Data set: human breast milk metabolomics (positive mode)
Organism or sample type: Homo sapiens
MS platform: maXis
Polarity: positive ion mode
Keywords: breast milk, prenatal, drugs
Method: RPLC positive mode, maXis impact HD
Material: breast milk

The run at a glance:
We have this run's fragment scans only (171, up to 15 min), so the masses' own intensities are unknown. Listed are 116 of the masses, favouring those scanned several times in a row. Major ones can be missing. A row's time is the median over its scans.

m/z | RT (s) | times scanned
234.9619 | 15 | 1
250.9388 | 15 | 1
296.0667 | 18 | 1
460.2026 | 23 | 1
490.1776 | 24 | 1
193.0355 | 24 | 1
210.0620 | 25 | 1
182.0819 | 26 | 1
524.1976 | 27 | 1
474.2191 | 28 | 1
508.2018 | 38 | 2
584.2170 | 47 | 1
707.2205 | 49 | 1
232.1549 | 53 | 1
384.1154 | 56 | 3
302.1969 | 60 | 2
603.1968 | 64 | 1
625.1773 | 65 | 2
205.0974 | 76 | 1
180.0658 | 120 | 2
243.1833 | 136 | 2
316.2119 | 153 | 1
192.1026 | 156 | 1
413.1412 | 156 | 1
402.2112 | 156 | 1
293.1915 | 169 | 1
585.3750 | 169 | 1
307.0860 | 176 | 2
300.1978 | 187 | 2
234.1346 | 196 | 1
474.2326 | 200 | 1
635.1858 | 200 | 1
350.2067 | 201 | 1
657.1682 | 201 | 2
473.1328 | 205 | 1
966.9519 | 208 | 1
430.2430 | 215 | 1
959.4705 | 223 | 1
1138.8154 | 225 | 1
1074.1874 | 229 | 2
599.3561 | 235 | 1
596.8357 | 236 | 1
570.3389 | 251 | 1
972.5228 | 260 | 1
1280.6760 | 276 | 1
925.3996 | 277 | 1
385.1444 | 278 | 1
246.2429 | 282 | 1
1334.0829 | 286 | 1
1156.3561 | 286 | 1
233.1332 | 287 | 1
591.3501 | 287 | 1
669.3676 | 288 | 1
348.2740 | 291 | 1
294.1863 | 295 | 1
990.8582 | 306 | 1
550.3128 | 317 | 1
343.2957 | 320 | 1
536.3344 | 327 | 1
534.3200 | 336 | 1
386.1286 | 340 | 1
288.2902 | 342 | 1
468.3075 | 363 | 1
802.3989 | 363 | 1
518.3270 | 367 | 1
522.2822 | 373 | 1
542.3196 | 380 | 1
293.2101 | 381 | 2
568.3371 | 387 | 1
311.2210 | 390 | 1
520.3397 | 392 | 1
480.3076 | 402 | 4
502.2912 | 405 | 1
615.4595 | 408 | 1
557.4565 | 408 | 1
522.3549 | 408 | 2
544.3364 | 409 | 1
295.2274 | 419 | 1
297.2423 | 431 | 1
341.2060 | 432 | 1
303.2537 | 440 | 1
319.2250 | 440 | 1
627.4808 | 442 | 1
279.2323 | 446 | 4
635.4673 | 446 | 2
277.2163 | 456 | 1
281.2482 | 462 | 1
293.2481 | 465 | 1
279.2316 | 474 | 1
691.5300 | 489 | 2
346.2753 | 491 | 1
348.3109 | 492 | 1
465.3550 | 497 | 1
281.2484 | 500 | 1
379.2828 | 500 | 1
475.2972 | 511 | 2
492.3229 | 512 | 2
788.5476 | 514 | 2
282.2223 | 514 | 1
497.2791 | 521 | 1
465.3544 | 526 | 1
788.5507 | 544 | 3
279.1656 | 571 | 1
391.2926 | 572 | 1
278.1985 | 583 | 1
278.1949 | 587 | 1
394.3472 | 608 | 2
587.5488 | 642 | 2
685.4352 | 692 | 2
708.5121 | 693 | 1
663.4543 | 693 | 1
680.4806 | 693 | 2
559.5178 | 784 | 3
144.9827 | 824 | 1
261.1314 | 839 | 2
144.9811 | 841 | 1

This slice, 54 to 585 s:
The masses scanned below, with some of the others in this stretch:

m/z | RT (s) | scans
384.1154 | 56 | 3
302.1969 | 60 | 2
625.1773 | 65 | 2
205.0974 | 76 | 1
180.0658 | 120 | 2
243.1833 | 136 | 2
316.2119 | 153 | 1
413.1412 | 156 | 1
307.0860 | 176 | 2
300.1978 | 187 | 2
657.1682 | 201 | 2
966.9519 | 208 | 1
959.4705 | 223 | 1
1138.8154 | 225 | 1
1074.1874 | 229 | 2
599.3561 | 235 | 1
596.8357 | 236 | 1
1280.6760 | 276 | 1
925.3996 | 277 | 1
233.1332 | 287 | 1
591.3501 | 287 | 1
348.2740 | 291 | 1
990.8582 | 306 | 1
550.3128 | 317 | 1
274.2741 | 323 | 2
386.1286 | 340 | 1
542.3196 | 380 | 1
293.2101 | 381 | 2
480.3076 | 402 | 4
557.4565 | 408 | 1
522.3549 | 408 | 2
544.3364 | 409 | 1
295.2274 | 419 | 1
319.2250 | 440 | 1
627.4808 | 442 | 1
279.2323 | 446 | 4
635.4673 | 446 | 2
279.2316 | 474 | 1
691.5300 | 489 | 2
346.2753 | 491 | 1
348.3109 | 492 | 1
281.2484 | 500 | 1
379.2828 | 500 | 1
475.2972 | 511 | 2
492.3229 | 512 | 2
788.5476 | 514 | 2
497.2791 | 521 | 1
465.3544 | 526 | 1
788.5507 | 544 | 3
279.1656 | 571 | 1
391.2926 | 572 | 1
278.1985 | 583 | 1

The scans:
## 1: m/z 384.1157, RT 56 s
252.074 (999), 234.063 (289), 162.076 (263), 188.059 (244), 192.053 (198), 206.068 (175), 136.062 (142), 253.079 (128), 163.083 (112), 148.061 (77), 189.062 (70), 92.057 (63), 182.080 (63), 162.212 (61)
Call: C14H17N5O8, [M+H]+: S-N6-succinyladenosine or an isomer (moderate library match). n1cnc2c(ncn2C2OC(CO)C(O)C2O)c1NC(CC(=O)O)C(=O)O. Class: Nucleosides, nucleotides, and analogues / Purine nucleosides.
Peaks: 136.062 C5H6N5+; 162.076 C6H12NO4+; 252.074 C9H10N5O4+

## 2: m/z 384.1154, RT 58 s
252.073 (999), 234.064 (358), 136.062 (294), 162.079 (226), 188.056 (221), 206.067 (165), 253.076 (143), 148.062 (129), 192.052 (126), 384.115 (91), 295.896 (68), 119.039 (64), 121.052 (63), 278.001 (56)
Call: C14H17N5O8, [M+H]+: S-N6-succinyladenosine or an isomer (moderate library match). O=C(O)CC(Nc1ncnc2c1ncn2C1OC(CO)C(O)C1O)C(=O)O.
Peaks: 121.052 C5H5N4+; 136.062 C5H6N5+; 252.073 C9H10N5O4+; 384.115 C14H18N5O8+ (precursor)

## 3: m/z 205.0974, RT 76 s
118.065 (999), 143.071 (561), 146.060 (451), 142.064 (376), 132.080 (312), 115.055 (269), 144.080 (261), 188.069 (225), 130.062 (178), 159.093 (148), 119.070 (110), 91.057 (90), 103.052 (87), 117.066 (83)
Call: Tentatively Tryptophan, NC(Cc1c[nH]c2ccccc12)C(=O)O (C11H12N2O2, [M+H]+). Likely class: Indoles and derivatives.
Peaks: 103.052 C3H7N2O2+; 115.055 C9H7+; 117.066 C4H9N2O2+; 118.065 C8H8N+; 132.080 C9H10N+; 142.064 C10H8N+; 144.080 C10H10N+; 146.060 C9H8NO+; 159.093 C10H11N2+
Candidates for C11H12N2O2 [M+H]+, with the chance of each: Tryptophan, NC(Cc1c[nH]c2ccccc12)C(=O)O: 69%; other: 31%

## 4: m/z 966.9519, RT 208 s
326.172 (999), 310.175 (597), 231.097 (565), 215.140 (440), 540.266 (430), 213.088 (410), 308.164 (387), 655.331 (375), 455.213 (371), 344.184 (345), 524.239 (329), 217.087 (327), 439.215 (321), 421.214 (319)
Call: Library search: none. No confident formula.

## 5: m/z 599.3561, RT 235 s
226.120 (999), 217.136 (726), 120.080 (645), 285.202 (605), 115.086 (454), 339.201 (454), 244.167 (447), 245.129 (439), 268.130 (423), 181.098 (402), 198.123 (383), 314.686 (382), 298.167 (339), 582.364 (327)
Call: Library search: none. No confident formula. By mass alone: 115.086 C5H11N2O+.

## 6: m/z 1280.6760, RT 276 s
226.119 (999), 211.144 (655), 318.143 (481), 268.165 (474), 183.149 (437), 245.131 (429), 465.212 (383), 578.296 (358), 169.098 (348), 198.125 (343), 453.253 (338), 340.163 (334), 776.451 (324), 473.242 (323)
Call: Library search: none. No confident formula.

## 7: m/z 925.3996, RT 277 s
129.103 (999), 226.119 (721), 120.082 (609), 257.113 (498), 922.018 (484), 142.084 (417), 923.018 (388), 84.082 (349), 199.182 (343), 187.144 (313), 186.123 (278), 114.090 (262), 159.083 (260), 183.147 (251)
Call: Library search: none. No confident formula. By mass alone: 120.082 C8H10N+, 84.082 C5H10N+. Commonly read as 120.082 (phenylalanine immonium), 84.082 (lysine or pipecolate immonium), though other structures fit.

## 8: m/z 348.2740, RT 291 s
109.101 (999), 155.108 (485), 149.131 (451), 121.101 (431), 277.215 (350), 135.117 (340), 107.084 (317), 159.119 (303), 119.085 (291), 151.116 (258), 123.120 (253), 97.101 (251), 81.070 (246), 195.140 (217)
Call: Likely formula C18H34O5 ([M+NH4]+, ion C18H38NO5+).
Peaks: 81.070 C6H9+; 97.101 C7H13+; 107.084 C8H11+; 109.101 C8H13+; 119.085 C9H11+; 121.101 C9H13+; 135.117 C10H15+; 149.131 C11H17+; 155.108 C9H15O2+; 159.119 C12H15+; 277.215 C18H29O2+

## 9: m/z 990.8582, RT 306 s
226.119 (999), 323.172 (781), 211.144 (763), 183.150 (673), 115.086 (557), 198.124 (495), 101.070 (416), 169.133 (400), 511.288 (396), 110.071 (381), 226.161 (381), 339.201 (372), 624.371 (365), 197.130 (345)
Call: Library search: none. No confident formula. By mass alone: 115.086 C5H11N2O+, 101.070 C4H9N2O+.

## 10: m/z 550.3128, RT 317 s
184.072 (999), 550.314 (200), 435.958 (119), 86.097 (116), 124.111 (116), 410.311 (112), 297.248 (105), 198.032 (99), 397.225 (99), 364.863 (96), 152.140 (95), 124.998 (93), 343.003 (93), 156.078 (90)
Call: Best ion formula, uncertain: C26H49NO9P+. A better scan would help confirm this.
Peaks: 86.097 C5H12N+; 124.111 C8H14N+; 156.078 C4H15NO3P+; 184.072 C5H15NO4P+; 198.032 C8H9NO3P+; 550.314 C26H49NO9P+ (precursor)

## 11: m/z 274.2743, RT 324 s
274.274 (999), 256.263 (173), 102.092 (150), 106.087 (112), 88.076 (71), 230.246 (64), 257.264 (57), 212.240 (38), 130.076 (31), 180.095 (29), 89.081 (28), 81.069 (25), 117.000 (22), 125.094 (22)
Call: Ion formula C16H36NO2+; adduct and structure open.
Peaks: 81.069 C6H9+; 88.076 C4H10NO+; 102.092 C5H12NO+; 106.087 C4H12NO2+; 212.240 C14H30N+; 230.246 C14H32NO+; 256.263 C16H34NO+; 274.274 C16H36NO2+ (precursor)
Candidates, with the chance of each: Lauryldiethanolamine, CCCCCCCCCCCCN(CCO)CCO as [M+H]+: 38%; Palmitic acid, CCCCCCCCCCCCCCCC(=O)O as [M+NH4]+: 21%; other: 41%

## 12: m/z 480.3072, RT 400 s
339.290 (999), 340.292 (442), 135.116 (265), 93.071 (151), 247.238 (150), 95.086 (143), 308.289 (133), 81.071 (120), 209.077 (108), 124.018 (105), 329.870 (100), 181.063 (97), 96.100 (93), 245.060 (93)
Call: Lipid: LPE 18:1 (C23H46NO7P, [M+H]+).
Peaks: 81.071 C6H9+; 93.071 C7H9+; 95.086 C7H11+; 135.116 C10H15+; 181.063 C6H14O4P+; 339.290 C21H39O3+

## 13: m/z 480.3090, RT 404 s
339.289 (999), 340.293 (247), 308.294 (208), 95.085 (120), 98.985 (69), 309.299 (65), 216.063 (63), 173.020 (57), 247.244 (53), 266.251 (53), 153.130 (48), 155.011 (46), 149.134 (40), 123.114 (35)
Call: Lipid: LPE 18:1 (C23H46NO7P, [M+H]+). Double-bond position and branching are not determined.
Peaks: 95.085 C7H11+; 98.985 H4O4P+; 155.011 C3H8O5P+; 173.020 C3H10O6P+; 216.063 C5H15NO6P+; 247.244 C18H31+; 308.294 C20H38NO+; 339.289 C21H39O3+

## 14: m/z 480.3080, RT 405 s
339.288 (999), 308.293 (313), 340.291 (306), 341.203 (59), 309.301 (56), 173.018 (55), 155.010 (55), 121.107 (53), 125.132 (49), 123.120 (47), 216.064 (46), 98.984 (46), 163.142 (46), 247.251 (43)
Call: Level 3: LPE 18:1 | C23H46NO7P | [M+H]+. Double-bond position and branching are not determined.
Peaks: 98.984 H4O4P+; 125.132 C9H17+; 155.010 C3H8O5P+; 308.293 C20H38NO+; 339.288 C21H39O3+

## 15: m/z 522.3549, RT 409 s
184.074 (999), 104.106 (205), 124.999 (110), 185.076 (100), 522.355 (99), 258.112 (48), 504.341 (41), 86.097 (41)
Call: Level 3: LPC 18:1 | C26H52NO7P | [M+H]+. The chain is known only by its carbons and double bonds.
Peaks: 86.097 C5H12N+; 104.106 C5H14NO+; 124.999 C2H6O4P+; 184.074 C5H15NO4P+; 504.341 C26H51NO6P+; 522.355 C26H53NO7P+ (precursor)

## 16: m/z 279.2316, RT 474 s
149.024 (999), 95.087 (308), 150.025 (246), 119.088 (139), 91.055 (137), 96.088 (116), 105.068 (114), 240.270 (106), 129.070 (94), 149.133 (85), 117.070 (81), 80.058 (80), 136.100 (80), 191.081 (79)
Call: Ion formula C18H31O2+; adduct and structure open. A better scan would help confirm this. Much of the strong signal is not assigned to this ion.

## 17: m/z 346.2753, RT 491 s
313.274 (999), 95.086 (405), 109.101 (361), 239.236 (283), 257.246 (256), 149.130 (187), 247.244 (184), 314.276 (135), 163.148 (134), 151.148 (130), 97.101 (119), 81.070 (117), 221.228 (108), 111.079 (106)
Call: Best ion formula, uncertain: C22H36NO2+. Another ion of the same compound would help confirm this.
Peaks: 81.070 C6H9+; 95.086 C7H11+; 97.101 C7H13+; 109.101 C8H13+; 111.079 C7H11O+; 151.148 C11H19+; 163.148 C12H19+; 221.228 C16H29+; 239.236 C16H31O+; 247.244 C18H31+; 257.246 C16H33O2+

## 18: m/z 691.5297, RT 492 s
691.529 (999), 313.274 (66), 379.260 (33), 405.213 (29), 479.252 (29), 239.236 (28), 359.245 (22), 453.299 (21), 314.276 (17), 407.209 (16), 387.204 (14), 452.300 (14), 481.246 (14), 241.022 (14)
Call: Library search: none. No confident formula.

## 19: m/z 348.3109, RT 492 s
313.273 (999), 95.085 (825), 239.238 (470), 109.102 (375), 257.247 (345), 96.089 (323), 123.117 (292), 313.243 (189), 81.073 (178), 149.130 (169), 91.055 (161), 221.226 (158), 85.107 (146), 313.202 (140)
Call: Likely formula C19H38O4 ([M+NH4]+, ion C19H42NO4+).
Peaks: 91.055 C7H7+; 95.085 C7H11+; 109.102 C8H13+; 123.117 C9H15+; 221.226 C16H29+; 239.238 C16H31O+; 257.247 C16H33O2+; 313.273 C19H37O3+
Candidates for C19H38O4 [M+NH4]+, with the chance of each: Ceratodictyol, CCCCCCCCCCC(O)C=CCCCOCC(O)CO: 22%; 3-[(E)-5-hydroxyhexadec-6-enoxy]propane-1,2-diol, CCCCCCCCCC=CC(O)CCCCOCC(O)CO: 5%; other: 73%

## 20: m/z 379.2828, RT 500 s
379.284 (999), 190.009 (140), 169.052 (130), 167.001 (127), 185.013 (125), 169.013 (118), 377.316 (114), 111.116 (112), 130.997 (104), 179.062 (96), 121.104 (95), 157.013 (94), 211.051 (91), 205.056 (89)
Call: Ion formula C21H40NaO4+; adduct and structure open. Another ion of the same compound would help confirm this.

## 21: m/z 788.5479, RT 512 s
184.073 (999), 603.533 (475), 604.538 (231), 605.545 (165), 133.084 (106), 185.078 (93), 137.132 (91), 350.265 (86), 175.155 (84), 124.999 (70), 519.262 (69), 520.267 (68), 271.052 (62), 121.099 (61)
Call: phosphatidylserine; PS 36:2; C42H78NO10P; [M+H]+.
Peaks: 137.132 C10H17+; 271.052 C15H12O3P+; 520.267 C24H43NO9P+

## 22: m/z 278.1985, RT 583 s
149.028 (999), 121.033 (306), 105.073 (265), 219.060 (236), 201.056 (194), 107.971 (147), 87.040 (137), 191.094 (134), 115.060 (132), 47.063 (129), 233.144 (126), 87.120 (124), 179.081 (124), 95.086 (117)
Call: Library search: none. No confident formula.

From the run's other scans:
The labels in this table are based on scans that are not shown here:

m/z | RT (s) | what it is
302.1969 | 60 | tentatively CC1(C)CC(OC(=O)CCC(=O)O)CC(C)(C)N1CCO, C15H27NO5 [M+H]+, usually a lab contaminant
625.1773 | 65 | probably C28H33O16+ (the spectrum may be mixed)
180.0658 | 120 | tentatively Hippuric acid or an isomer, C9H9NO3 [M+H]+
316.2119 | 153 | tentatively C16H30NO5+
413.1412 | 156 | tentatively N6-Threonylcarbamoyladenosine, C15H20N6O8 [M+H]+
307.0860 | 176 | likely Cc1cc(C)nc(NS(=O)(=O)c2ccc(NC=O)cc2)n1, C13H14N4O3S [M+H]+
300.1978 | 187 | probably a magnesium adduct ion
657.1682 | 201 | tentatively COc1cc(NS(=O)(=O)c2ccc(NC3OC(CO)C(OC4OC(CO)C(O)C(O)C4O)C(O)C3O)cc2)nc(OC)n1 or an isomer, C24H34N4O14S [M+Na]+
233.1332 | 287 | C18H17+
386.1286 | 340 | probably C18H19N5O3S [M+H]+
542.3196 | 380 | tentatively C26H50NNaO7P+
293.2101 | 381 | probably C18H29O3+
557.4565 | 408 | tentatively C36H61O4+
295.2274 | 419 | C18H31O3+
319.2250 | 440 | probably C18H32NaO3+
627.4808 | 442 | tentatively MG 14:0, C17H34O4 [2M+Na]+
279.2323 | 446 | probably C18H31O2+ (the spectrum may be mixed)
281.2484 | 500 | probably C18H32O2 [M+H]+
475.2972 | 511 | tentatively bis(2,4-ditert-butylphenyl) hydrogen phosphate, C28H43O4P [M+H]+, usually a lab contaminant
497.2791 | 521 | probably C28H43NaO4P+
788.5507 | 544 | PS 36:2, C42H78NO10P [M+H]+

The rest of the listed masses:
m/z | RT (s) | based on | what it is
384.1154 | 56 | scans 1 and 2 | tentatively S-N6-succinyladenosine or an isomer, C14H17N5O8 [M+H]+
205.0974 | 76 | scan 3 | tentatively Tryptophan, C11H12N2O2 [M+H]+
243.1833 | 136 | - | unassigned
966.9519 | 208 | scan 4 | unassigned
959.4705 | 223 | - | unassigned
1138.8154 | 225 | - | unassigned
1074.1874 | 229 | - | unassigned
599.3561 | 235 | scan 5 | unassigned
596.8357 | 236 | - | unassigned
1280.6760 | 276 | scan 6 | unassigned
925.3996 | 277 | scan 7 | unassigned
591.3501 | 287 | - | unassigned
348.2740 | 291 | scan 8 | probably C18H34O5 [M+NH4]+
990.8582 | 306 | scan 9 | unassigned
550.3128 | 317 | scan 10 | tentatively C26H49NO9P+
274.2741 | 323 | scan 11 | C16H36NO2+
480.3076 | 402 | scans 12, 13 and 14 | LPE 18:1, C23H46NO7P [M+H]+
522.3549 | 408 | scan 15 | LPC 18:1, C26H52NO7P [M+H]+
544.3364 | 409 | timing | probably [M+Na]+ of the molecule that gives 522.3549 (LPC 18:1)
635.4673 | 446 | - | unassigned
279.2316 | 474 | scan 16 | probably C18H31O2+ (the spectrum may be mixed)
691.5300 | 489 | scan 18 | unassigned
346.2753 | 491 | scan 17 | tentatively C22H36NO2+
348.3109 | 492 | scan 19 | probably C19H38O4 [M+NH4]+
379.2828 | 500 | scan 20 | probably C21H40NaO4+
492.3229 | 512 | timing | probably [M+NH4]+ of the molecule that gives 475.2972 (C28H43O4P), usually a lab contaminant
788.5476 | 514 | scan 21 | PS 36:2, C42H78NO10P [M+H]+
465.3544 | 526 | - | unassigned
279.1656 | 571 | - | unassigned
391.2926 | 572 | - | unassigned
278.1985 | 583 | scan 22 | unassigned

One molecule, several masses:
- At 408 s, 2 masses probably come from one molecule, LPC 18:1 (C26H52NO7P): 522.3549 [M+H]+ and 544.3364 [M+Na]+.
- At 511 s, 2 masses probably come from one molecule, tentatively bis(2,4-ditert-butylphenyl) hydrogen phosphate (C28H43O4P), usually a lab contaminant: 475.2972 [M+H]+ and 492.3229 [M+NH4]+.